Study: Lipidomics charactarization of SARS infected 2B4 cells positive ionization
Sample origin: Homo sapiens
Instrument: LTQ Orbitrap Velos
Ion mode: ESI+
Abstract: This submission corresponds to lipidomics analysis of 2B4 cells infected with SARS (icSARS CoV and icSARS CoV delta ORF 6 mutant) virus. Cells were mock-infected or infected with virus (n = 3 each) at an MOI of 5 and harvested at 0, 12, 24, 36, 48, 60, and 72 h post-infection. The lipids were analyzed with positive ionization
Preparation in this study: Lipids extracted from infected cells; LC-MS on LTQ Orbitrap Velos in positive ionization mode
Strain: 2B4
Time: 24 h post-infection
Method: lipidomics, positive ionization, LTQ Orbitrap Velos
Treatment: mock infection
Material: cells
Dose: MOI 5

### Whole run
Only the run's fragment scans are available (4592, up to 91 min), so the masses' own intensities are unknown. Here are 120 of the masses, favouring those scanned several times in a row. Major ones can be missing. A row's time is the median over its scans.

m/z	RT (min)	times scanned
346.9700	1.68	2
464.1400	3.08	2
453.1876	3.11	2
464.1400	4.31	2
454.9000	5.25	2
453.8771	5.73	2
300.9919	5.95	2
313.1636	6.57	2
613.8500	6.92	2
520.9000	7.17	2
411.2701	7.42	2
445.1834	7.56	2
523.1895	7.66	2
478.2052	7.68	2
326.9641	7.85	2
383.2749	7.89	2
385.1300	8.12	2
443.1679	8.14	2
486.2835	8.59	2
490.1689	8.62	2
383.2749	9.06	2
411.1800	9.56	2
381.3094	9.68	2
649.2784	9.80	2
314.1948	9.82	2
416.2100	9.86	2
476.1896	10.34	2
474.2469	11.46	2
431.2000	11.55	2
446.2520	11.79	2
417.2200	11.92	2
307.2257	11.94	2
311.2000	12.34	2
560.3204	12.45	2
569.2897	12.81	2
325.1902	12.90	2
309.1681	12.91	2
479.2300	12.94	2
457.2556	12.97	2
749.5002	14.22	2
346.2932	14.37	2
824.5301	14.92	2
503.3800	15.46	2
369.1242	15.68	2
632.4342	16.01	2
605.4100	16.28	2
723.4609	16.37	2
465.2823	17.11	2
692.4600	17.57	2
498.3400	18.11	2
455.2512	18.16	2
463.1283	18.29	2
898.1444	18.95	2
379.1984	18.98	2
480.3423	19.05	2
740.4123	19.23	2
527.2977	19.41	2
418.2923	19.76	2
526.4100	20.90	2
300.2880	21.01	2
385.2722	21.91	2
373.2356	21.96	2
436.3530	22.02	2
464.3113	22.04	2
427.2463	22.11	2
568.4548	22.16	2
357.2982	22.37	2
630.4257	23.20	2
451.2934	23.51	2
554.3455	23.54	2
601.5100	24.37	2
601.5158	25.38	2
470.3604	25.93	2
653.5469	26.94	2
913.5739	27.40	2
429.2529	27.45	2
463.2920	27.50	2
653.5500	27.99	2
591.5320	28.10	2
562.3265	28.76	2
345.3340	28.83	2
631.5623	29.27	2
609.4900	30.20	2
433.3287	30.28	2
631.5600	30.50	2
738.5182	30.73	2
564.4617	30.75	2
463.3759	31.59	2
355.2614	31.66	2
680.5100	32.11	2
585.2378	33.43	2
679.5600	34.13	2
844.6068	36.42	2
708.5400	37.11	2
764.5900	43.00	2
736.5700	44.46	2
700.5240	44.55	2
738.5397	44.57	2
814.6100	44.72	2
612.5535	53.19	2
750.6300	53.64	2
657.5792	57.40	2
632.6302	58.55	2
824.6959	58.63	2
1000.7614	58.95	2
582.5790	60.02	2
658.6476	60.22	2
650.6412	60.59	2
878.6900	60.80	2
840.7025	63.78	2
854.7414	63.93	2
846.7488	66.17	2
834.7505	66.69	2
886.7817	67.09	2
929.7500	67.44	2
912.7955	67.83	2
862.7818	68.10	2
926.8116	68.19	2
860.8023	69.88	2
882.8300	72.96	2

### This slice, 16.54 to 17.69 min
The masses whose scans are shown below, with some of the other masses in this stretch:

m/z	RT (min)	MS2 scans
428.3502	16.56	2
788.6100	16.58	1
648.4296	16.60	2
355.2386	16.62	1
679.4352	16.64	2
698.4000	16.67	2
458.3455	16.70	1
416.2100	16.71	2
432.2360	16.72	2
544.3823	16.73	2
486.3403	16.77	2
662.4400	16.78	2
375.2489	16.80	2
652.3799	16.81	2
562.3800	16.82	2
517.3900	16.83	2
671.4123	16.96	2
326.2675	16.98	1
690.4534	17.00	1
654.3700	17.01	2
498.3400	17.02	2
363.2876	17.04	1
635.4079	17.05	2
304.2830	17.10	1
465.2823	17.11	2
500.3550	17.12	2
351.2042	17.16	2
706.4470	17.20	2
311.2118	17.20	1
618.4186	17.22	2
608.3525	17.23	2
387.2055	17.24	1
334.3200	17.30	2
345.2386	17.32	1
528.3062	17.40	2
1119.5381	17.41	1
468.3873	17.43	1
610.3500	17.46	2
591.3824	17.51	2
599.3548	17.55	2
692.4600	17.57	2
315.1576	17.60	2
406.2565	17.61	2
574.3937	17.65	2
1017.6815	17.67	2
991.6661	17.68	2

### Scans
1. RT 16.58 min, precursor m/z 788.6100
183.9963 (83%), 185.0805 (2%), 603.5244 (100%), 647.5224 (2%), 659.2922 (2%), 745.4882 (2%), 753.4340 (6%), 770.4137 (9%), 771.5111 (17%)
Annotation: Ion formula probably C44H87NO8P+. This scan alone may not settle the call.

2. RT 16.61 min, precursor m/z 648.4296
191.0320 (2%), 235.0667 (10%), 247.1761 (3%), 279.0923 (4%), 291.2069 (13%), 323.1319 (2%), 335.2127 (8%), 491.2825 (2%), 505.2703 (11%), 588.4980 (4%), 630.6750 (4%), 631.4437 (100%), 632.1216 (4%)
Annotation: Composition C33H62NO11+; not identified further. This scan alone may not settle the call. Much of the strong signal is not assigned to this ion.

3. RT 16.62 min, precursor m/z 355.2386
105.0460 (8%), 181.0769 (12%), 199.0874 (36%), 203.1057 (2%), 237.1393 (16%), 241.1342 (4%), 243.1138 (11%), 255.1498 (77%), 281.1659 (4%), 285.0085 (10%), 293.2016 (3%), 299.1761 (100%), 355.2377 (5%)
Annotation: Reads as calcium adduct ion (CaC18H37NO3+).

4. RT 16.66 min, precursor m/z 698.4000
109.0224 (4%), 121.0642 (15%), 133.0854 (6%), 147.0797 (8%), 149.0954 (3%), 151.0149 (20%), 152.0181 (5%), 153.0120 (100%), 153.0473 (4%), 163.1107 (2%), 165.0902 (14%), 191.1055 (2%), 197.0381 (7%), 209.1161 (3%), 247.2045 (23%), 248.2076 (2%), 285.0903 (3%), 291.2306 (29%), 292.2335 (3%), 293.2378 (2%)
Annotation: By mass alone: 133.0854 C6H13O3+, 121.0642 C8H9O+.

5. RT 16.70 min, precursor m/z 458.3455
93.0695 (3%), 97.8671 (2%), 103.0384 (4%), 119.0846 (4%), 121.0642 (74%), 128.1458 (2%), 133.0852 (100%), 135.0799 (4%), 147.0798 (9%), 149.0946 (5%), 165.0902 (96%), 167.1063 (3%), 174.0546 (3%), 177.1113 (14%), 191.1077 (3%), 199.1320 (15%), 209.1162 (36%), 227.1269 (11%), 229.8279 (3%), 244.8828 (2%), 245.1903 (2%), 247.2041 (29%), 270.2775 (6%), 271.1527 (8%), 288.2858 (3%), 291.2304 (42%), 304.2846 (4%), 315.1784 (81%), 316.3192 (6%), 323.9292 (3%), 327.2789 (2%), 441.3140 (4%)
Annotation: Tentatively CCCCCCC(C)(C)c1ccc(OCCOCCOCCOCCOCCO)cc1 or a related isomer (C25H44O6, [M+NH4]+). Likely class: Benzene and substituted derivatives.
Ranked candidates for C25H44O6 [M+NH4]+:
CCCCCCC(C)(C)c1ccc(OCCOCCOCCOCCOCCO)cc1, p=32%
CCCCCCCCCc1ccc(OCCOCCOCCOCCOCCO)cc1, p=11%
CCCCCC(C)(CC)c1ccc(OCCOCCOCCOCCOCCO)cc1, p=4%
CCC(C)CCC(CC)c1ccc(OCCOCCOCCOCCOCCO)cc1, p=4%
something else, p=49%

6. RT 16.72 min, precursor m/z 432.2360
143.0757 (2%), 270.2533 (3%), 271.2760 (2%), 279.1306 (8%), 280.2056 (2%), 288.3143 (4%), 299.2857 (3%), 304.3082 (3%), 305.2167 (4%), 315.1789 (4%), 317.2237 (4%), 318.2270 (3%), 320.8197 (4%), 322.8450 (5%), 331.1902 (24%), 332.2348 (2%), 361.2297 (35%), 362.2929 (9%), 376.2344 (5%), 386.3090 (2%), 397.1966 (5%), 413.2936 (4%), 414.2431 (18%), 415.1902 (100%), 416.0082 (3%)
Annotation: Ion formula probably C24H34NO6+. This scan alone may not settle the call. Much of the strong signal is not assigned to this ion.

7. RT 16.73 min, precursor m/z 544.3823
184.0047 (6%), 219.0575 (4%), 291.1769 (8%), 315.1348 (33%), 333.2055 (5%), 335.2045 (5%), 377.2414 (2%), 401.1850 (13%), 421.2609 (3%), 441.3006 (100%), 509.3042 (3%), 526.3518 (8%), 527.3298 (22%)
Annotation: Ion formula probably C29H54NO8+. This scan alone may not settle the call.

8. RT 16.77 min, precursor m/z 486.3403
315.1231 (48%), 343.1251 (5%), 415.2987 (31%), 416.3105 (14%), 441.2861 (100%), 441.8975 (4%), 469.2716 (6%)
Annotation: Ion formula probably C26H48NO7+. This scan alone may not settle the call.

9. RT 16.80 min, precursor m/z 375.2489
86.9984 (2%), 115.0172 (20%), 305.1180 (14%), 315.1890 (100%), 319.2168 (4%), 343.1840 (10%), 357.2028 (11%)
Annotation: Ion formula probably C21H36NaO4+. Another ion of the same compound would help confirm this. Much of the strong signal is not assigned to this ion.

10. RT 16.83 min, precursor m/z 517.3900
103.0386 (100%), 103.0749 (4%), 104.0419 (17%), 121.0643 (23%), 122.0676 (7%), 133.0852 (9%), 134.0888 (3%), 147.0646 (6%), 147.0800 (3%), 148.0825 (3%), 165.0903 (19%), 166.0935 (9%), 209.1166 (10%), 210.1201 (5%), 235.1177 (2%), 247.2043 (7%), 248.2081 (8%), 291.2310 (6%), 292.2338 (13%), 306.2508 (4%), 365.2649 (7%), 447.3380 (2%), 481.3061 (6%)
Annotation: By mass alone: 121.0643 C8H9O+, 103.0386 C4H7O3+.

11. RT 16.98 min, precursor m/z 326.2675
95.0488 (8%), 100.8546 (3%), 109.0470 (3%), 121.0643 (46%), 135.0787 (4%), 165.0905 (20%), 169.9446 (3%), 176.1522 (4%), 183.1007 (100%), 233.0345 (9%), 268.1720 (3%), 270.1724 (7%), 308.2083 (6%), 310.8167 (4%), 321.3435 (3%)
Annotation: Peaks explained: 183.1007 C10H15O3+, 165.0905 C10H13O2+, 121.0643 C8H9O+, 95.0488 C6H7O+. Ion formula probably C19H36NO3+.
Ranked candidates for C19H32O3 [M+NH4]+:
2-[2-(4-nonylphenoxy)ethoxy]ethanol, CCCCCCCCCc1ccc(OCCOCCO)cc1, p=28%
something else, p=72%

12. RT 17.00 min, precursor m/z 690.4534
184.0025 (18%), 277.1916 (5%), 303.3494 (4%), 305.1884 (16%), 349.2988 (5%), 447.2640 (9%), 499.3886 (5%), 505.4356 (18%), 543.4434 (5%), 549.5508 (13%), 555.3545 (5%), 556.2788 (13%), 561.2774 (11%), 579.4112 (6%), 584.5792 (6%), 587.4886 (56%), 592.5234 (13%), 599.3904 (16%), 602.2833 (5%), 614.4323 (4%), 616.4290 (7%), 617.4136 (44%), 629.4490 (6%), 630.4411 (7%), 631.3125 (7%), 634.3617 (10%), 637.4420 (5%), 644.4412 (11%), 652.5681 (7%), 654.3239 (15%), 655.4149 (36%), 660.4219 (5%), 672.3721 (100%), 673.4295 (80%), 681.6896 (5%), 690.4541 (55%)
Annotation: Losses from the precursor: NH3 to 673.4295, C3H9NO2 to 599.3904.

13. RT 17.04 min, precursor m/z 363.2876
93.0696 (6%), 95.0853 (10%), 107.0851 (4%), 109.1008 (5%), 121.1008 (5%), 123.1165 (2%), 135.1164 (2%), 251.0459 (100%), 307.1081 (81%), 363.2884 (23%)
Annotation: By mass alone: 109.1008 C8H13+, 95.0853 C7H11+, 93.0696 C7H9+.

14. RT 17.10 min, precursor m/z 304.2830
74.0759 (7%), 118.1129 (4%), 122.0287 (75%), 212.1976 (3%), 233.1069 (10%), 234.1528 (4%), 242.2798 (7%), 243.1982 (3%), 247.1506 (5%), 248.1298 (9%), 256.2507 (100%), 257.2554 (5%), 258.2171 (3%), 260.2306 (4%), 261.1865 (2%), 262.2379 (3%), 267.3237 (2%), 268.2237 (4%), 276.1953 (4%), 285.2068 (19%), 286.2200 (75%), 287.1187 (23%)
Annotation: Composition C17H38NO3+; not identified further. This scan alone may not settle the call. Much of the strong signal is not assigned to this ion.

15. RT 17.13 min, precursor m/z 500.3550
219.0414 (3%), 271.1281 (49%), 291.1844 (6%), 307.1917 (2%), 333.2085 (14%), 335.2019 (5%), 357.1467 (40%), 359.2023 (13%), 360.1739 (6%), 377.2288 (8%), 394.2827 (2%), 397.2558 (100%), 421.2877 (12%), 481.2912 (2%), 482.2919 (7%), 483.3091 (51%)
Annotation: Composition C27H50NO7+; not identified further. This scan alone may not settle the call. Much of the strong signal is not assigned to this ion.

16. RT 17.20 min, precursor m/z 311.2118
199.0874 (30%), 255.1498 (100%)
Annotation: Losses from the precursor: C4H8 to 255.1498. Ion C18H32O2P+, likely [M+H]+ of C18H31O2P; structure open.
Ranked candidates for C18H31O2P [M+H]+:
CC(C)(C)c1cc(C(C)(C)C)c(OPO)c(C(C)(C)C)c1 (in silico), p=15%
something else, p=85%

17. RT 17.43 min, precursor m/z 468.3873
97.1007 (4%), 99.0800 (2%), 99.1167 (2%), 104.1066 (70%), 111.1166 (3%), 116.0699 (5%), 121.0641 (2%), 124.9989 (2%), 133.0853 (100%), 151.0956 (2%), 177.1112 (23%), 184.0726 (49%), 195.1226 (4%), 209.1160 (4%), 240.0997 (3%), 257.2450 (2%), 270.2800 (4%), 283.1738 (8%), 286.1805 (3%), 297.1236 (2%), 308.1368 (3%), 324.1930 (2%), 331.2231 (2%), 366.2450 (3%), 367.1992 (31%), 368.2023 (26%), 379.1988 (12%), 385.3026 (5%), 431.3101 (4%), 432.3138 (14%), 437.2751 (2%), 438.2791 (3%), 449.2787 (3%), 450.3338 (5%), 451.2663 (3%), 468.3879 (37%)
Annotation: By mass alone: 133.0853 C6H13O3+, 104.1066 C5H14NO+.

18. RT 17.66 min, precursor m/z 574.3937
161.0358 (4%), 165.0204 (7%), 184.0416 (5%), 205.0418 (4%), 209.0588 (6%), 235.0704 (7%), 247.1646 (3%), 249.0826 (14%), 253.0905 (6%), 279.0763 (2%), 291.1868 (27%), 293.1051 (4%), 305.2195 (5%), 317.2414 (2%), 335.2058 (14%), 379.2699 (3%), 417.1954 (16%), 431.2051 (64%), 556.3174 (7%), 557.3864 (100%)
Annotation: Composition C30H56NO9+; not identified further. This scan alone may not settle the call. Much of the strong signal is not assigned to this ion.

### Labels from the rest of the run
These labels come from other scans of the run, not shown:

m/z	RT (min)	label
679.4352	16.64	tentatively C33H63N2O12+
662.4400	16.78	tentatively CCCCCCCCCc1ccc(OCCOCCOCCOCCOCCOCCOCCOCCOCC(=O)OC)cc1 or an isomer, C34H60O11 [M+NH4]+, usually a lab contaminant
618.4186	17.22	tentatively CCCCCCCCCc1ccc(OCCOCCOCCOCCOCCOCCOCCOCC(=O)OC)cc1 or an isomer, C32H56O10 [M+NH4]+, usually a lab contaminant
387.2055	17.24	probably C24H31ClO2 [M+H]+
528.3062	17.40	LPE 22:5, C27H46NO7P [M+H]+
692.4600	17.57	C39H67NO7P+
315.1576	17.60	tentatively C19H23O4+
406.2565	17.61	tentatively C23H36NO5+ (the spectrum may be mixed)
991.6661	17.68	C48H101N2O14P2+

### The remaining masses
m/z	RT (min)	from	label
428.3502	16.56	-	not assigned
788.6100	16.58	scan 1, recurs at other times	tentatively C44H87NO8P+ (perhaps background, or a peak's tail)
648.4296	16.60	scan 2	probably C33H62NO11+ (the spectrum may be mixed)
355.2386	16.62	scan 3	probably a calcium adduct ion
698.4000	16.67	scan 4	not assigned
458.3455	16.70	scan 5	tentatively CCCCCCC(C)(C)c1ccc(OCCOCCOCCOCCOCCO)cc1 or an isomer, C25H44O6 [M+NH4]+, usually a lab contaminant
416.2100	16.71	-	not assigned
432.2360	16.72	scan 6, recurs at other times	tentatively C24H34NO6+ (the spectrum may be mixed) (perhaps background, or a peak's tail)
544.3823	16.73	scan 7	tentatively C29H54NO8+, in a PEG-type series, so probably a contaminant
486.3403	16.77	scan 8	tentatively C26H48NO7+
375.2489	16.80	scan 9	tentatively C21H36NaO4+ (the spectrum may be mixed)
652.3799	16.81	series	likely an ethoxylated polymer, in a series with steps of C2H4O
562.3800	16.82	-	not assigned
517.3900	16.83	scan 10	not assigned
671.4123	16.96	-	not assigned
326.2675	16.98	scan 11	tentatively C19H36NO3+
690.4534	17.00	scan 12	not assigned
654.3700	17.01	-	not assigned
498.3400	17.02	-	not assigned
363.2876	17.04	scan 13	not assigned
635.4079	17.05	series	likely an ethoxylated polymer, in a series with steps of C2H4O
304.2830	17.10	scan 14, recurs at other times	probably C17H38NO3+ (the spectrum may be mixed) (perhaps background, or a peak's tail)
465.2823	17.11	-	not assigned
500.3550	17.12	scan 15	probably C27H50NO7+ (the spectrum may be mixed), in a PEG-type series, so probably a contaminant
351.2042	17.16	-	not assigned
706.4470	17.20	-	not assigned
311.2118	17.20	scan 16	probably C18H31O2P [M+H]+
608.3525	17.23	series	likely an ethoxylated polymer, in a series with steps of C2H4O
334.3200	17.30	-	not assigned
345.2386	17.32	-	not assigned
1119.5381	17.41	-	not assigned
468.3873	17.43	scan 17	not assigned
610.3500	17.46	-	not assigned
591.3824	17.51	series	likely an ethoxylated polymer, in a series with steps of C2H4O
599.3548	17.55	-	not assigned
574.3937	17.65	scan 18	probably C30H56NO9+ (the spectrum may be mixed)
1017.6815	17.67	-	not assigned